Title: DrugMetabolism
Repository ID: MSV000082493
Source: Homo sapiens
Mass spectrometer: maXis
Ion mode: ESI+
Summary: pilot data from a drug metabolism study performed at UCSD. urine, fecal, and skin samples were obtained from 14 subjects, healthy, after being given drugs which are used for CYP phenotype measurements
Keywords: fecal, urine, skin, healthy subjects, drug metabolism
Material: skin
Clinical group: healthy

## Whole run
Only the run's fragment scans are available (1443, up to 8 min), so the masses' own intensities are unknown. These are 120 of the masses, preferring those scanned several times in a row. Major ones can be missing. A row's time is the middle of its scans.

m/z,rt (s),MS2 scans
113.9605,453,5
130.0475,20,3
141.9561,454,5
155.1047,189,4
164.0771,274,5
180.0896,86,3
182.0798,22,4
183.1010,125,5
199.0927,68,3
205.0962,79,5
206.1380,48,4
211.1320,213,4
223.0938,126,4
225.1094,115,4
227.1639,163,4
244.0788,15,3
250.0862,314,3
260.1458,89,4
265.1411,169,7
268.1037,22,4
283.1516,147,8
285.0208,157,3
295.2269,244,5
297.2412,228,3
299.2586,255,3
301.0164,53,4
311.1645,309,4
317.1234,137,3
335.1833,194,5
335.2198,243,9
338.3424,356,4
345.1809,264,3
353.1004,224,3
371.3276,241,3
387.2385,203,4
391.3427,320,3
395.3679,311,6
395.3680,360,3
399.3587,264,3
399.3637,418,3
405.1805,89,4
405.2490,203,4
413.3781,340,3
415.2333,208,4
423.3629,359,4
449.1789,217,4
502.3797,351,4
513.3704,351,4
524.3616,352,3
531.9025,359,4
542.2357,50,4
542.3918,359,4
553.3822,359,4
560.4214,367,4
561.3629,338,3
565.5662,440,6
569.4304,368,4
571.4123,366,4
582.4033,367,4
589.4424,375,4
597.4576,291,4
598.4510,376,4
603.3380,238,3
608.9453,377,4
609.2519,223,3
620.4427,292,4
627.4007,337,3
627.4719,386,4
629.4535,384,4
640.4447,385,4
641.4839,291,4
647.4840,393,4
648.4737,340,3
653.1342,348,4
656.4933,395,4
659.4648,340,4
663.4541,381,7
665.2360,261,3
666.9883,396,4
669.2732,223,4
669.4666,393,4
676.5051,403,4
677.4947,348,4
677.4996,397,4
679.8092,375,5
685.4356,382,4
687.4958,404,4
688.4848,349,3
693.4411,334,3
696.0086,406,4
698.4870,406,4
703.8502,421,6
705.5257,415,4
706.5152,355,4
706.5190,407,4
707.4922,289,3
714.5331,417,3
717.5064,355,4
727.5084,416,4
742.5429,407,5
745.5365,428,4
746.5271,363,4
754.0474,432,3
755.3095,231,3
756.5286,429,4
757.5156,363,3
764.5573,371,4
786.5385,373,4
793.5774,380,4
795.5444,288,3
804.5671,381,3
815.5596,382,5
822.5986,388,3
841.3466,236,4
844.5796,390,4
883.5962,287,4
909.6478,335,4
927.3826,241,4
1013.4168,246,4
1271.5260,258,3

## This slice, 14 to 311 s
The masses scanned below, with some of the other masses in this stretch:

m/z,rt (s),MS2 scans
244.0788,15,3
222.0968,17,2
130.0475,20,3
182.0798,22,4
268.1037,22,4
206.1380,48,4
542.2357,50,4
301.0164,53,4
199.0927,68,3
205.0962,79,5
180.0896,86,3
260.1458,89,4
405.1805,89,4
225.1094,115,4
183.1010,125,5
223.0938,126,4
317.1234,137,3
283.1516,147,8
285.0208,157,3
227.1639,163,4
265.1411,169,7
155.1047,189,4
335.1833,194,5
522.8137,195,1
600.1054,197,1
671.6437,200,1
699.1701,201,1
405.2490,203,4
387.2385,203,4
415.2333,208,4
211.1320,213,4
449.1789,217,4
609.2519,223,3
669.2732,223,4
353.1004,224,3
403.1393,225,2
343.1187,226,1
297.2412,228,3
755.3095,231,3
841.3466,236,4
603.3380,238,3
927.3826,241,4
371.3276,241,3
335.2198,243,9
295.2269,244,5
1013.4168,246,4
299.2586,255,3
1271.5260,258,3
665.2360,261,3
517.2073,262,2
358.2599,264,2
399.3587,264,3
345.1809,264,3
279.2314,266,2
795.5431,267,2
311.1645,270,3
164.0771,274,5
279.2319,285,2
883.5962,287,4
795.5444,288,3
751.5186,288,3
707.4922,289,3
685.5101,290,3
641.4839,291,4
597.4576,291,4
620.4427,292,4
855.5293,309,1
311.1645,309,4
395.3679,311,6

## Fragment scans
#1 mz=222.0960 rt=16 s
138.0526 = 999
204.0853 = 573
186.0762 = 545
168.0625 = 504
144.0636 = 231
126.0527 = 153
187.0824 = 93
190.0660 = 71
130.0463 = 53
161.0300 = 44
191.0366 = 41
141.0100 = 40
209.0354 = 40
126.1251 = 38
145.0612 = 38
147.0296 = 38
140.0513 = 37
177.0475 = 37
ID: [M+H]+ of C8H15NO6; a weak lead is N-acetylglucosamine, CC(=O)NC1C(O)OC(CO)C(O)C1O or something close to it.
Peaks: 126.0527: C6H8NO2+ | 144.0636: C6H10NO3+ (C2H6O3 lost) | 186.0762: C8H12NO4+ (2 H2O lost) | 204.0853: C8H14NO5+ (H2O lost)

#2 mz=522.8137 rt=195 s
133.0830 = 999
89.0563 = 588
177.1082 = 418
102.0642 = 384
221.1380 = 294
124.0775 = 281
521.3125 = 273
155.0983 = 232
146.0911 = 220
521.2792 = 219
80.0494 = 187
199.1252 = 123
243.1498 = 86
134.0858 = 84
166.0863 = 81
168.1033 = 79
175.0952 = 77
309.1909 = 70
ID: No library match. No confident formula. Fragments with one fitting formula: 102.0642 C3H8N3O+, 80.0494 C5H6N+.

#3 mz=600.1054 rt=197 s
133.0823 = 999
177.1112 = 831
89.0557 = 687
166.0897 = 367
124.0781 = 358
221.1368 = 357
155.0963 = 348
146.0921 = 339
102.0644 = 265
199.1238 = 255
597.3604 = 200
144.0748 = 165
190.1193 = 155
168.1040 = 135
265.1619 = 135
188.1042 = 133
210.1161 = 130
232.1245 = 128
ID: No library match. No confident formula. Fragments with one fitting formula: 144.0748 C5H10N3O2+, 102.0644 C3H8N3O+.

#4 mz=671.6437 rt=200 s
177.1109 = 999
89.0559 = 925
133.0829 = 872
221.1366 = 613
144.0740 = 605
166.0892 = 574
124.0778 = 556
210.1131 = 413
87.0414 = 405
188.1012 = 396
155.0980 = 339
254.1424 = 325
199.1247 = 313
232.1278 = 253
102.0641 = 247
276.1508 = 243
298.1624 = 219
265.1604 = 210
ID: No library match. No confident formula. Fragments with one fitting formula: 102.0641 C3H8N3O+.

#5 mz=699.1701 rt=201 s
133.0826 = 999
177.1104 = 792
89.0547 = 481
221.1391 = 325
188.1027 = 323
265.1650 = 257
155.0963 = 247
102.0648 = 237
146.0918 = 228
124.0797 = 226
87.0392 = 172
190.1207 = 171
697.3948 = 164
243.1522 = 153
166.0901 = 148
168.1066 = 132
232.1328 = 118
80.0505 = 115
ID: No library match. No confident formula. Fragments with one fitting formula: 80.0505 C5H6N+.

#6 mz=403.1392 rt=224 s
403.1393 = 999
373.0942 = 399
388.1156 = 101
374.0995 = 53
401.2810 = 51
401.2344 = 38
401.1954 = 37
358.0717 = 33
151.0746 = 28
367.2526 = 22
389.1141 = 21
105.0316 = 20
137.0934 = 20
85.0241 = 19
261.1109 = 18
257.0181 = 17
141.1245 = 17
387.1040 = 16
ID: Ion C21H23O8+, likely [M+H]+ of C21H22O8; structure open.

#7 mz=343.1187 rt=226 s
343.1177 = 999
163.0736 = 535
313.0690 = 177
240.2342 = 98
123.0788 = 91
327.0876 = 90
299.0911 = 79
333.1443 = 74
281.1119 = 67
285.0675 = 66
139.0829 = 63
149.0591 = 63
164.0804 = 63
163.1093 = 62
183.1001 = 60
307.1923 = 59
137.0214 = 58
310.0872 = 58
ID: Best ion formula, uncertain: C19H19O6+.
Peaks: 123.0788: C8H11O+ | 137.0214: C7H5O3+ | 149.0591: C9H9O2+ | 163.0736: C10H11O2+ | 163.1093: C11H15O+ | 299.0911: C17H15O5+ (C2H4O lost) | 313.0690: C17H13O6+ (C2H6 lost) | 327.0876: C18H15O6+ (CH4 lost) | 343.1177: precursor

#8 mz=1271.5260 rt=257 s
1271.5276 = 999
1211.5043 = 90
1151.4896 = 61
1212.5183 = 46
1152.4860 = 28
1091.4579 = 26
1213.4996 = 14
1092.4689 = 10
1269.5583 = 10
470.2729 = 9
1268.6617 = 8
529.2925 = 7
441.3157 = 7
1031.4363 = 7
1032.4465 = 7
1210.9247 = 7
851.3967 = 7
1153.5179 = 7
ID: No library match. No confident formula. Losses from the precursor: C2H4O2 to 1211.5043, C6H12O6 to 1091.4579.

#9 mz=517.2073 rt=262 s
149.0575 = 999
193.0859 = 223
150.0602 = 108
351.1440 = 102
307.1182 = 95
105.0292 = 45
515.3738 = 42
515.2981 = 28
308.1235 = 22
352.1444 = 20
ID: Best ion formula, uncertain: C27H33O10+. Class: Benzene and substituted derivatives.
Ranked candidates for C27H32O10 [M+H]+: O=C(CCCC(=O)OCCOCCOC(=O)c1ccccc1)OCCOCCOC(=O)c1ccccc1 (in silico) (15%) | CC(C)(C(=O)OCCOCCOC(=O)c1ccccc1)C(=O)OCCOCCOC(=O)c1ccccc1 (in silico) (3%) | none of these (82%)
Peaks: 149.0575: C9H9O2+ | 193.0859: C11H13O3+ | 307.1182: C16H19O6+ | 351.1440: C18H23O7+

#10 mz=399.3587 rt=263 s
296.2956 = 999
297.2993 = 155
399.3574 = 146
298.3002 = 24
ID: Likely pendecamaine, CCCCCCCCCCCCCCCC(=O)NCCC[N+](C)(C)CC(=O)[O-] or a close isomer (C23H46N2O3, [M+H]+). Class: Carboxylic acids and derivatives.
Peaks: 296.2956: C19H38NO+ | 399.3574: precursor

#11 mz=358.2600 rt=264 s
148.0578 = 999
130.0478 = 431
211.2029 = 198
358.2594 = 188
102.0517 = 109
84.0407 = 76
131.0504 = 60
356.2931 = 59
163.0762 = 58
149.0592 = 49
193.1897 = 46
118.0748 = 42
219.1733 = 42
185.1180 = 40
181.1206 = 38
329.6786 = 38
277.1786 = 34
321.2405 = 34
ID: [M+H]+ of C19H35NO5; a weak lead is 2-(tetradecanoylamino)pentanedioic acid, CCCCCCCCCCCCCC(=O)NC(CCC(=O)O)C(=O)O or something close to it.

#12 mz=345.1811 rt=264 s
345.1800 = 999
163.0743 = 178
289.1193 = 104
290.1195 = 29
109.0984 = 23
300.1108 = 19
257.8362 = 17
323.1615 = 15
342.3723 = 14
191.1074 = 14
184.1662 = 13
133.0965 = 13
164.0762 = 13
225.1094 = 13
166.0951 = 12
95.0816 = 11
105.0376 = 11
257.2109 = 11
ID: Best ion formula, uncertain: C19H25N2O4+.
Peaks: 133.0965: C5H13N2O2+ | 163.0743: C10H11O2+ | 191.1074: C12H15O2+ | 225.1094: C12H17O4+ | 289.1193: C15H17N2O4+ (C4H8 lost) | 345.1800: precursor

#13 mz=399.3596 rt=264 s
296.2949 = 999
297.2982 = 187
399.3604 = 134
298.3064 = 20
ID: Likely pendecamaine, CCCCCCCCCCCCCCCC(=O)NCCC[N+](C)(C)CC(=O)[O-] or a close isomer (C23H46N2O3, [M+H]+). Class: Carboxylic acids and derivatives.
Peaks: 296.2949: C19H38NO+ | 399.3604: precursor

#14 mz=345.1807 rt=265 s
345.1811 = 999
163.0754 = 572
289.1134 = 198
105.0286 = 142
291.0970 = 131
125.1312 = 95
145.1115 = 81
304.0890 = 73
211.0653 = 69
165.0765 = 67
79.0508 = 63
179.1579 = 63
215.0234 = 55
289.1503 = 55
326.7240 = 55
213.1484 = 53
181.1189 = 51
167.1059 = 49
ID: Ion C19H25N2O4+, likely [M+H]+ of C19H24N2O4; structure open. A better scan would help confirm this.
Peaks: 105.0286: C2H5N2O3+ | 125.1312: C9H17+ | 163.0754: C10H11O2+ | 167.1059: C10H15O2+ | 181.1189: C6H17N2O4+ | 213.1484: C12H21O3+ | 289.1503: C16H21N2O3+ (C3H4O lost) | 345.1811: precursor

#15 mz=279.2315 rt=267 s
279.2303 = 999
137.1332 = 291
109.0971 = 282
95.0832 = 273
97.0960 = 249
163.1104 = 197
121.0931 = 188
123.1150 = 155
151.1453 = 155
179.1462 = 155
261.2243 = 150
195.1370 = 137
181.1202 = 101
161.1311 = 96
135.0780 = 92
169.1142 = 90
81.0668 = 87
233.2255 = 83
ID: Composition C18H31O2+; not identified further.

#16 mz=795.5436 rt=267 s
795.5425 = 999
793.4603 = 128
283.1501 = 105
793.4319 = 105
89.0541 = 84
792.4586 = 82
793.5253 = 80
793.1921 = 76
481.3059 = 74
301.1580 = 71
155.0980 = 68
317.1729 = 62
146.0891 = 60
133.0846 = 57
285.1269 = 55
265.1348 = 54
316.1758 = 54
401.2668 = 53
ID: Composition C39H80NaO14+; not identified further. This ion alone may not settle the call.

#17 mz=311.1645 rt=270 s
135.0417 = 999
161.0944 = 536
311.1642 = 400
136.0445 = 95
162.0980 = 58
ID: Composition C20H23O3+; not identified further. Some main peaks are unassigned, so the spectrum may be mixed.

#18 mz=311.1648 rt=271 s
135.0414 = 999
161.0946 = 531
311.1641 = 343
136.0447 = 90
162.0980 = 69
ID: Composition C20H23O3+; not identified further. Some main peaks are unassigned, so the spectrum may be mixed.

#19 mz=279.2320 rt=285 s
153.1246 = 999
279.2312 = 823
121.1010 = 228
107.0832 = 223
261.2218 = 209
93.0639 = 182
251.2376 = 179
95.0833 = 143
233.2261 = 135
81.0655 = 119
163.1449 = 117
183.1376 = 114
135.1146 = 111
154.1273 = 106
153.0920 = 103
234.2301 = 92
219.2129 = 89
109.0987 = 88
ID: Composition C18H31O2+; not identified further.

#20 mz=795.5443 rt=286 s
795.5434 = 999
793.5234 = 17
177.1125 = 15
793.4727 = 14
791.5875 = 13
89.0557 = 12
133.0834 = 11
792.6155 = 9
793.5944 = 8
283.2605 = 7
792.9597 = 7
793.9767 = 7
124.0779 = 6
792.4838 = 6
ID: Best ion formula, uncertain: C39H80NaO14+. This ion alone may not settle the call.

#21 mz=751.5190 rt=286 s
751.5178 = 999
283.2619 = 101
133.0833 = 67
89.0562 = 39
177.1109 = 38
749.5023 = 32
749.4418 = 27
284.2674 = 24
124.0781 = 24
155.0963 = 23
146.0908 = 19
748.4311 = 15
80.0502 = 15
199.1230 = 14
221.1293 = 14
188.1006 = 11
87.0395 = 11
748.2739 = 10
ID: Composition C37H76NaO13+; not identified further. This ion alone may not settle the call.

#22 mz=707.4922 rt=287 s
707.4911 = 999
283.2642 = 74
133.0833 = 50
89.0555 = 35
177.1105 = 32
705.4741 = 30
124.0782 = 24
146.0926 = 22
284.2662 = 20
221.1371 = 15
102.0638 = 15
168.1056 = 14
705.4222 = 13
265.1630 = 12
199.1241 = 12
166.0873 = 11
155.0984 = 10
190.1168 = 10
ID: Best ion formula, uncertain: C35H72NaO12+. This ion alone may not settle the call.

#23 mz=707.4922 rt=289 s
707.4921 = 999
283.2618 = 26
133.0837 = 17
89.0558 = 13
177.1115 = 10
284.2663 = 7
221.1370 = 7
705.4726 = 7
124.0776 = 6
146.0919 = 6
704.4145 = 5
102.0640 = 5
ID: Best ion formula, uncertain: C35H72NaO12+. This ion alone may not settle the call.
Peaks: 133.0837: C6H13O3+ | 177.1115: C8H17O4+ | 221.1370: C10H21O5+ | 283.2618: C18H35O2+ | 707.4921: precursor

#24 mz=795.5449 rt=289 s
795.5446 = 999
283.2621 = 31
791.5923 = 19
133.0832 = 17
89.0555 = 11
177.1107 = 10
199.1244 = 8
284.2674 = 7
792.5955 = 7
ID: Best ion formula, uncertain: C39H80NaO14+. This ion alone may not settle the call.

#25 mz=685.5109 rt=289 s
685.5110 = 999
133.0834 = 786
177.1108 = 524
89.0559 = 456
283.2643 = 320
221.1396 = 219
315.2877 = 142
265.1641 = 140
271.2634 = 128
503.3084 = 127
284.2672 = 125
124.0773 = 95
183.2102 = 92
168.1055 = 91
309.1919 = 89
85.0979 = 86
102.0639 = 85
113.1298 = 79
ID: Composition C35H73O12+; not identified further.
Peaks: 177.1108: C8H17O4+ | 183.2102: C13H27+ | 221.1396: C10H21O5+ | 265.1641: C12H25O6+ | 271.2634: C17H35O2+ | 283.2643: C18H35O2+ | 309.1919: C14H29O7+ | 315.2877: C19H39O3+ | 503.3084: C22H47O12+ | 685.5110: precursor

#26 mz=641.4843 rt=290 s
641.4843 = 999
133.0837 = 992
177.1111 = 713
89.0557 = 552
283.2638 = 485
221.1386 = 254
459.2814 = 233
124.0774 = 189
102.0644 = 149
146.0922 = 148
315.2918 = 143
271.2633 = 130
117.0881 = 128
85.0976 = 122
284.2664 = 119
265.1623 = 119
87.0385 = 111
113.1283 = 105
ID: [M+H]+ of C33H68O11; a weak lead is C13-Alcohol-10-ethoxylate, CCCCCCCCCCCCCOCCOCCOCCOCCOCCOCCOCCOCCOCCOCCO or something close to it. Class: Organooxygen compounds.
Ranked candidates for C33H68O11 [M+H]+: C13-Alcohol-10-ethoxylate, CCCCCCCCCCCCCOCCOCCOCCOCCOCCOCCOCCOCCOCCOCCO (34%) | CC(C)CCCCCCCCCCOCCOCCOCCOCCOCCOCCOCCOCCOCCOCCO (3%) | none of these (63%)
Peaks: 133.0837: C6H13O3+ | 177.1111: C8H17O4+ | 221.1386: C10H21O5+ | 265.1623: C12H25O6+ | 271.2633: C17H35O2+ | 283.2638: C18H35O2+ | 459.2814: C20H43O11+ | 641.4843: precursor

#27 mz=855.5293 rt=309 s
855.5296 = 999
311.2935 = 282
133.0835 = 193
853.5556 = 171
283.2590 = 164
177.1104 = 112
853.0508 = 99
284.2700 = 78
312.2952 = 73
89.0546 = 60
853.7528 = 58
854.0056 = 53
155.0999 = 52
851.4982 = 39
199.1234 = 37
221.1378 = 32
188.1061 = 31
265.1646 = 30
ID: Best ion formula, uncertain: C48H81KO8P+. This ion alone may not settle the call.

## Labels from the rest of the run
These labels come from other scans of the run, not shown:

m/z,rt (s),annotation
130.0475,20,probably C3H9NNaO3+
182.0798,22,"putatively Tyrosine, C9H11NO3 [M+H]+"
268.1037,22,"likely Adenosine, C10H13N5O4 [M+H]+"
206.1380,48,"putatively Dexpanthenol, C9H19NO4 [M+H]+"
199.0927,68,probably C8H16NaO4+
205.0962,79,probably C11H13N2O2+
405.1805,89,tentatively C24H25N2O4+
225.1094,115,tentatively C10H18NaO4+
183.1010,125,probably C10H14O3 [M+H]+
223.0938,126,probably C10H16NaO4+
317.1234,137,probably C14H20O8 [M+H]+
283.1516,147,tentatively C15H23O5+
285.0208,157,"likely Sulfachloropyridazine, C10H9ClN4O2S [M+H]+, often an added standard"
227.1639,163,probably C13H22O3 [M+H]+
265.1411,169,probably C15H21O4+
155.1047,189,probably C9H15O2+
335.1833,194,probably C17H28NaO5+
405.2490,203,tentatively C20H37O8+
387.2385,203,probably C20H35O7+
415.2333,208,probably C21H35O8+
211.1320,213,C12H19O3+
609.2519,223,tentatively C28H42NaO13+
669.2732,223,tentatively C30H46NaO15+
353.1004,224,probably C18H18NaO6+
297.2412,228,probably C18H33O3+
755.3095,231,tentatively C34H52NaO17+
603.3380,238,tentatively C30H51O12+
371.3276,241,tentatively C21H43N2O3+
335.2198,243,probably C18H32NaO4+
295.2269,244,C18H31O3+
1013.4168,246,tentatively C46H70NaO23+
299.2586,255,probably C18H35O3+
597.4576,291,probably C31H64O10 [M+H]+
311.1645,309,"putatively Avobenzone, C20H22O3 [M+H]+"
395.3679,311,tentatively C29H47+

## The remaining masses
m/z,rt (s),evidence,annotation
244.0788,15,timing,probably [M+Na]+ of the molecule that gives 222.0968 (tentatively N-acetylglucosamine or an isomer)
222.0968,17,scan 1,"tentatively N-acetylglucosamine or an isomer, C8H15NO6 [M+H]+"
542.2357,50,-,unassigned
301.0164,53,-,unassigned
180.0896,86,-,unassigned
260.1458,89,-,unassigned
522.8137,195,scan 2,unassigned
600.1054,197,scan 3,unassigned
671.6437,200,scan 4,unassigned
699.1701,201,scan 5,unassigned
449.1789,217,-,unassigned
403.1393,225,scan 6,probably C21H22O8 [M+H]+
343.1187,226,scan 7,tentatively C19H19O6+
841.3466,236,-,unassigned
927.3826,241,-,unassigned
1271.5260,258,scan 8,unassigned
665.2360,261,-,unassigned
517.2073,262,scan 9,tentatively C27H33O10+
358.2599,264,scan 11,"tentatively 2-(tetradecanoylamino)pentanedioic acid or an isomer, C19H35NO5 [M+H]+"
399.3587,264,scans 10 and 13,"likely pendecamaine or an isomer, C23H46N2O3 [M+H]+, usually a lab contaminant"
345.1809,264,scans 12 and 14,probably C19H24N2O4 [M+H]+
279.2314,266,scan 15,probably C18H31O2+
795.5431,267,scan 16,probably C39H80NaO14+
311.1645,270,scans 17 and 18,probably C20H23O3+ (the spectrum may be mixed)
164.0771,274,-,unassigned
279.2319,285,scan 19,probably C18H31O2+
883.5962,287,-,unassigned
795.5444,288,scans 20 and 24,tentatively C39H80NaO14+
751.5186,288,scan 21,probably C37H76NaO13+
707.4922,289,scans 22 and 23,tentatively C35H72NaO12+
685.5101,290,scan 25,C35H73O12+
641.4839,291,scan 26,"tentatively C13-Alcohol-10-ethoxylate or an isomer, C33H68O11 [M+H]+, usually a lab contaminant"
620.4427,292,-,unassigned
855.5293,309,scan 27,tentatively C48H81KO8P+

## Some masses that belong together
- At 17 s, 2 masses probably come from one molecule, tentatively N-acetylglucosamine or an isomer (C8H15NO6): 222.0968 [M+H]+ and 244.0788 [M+Na]+.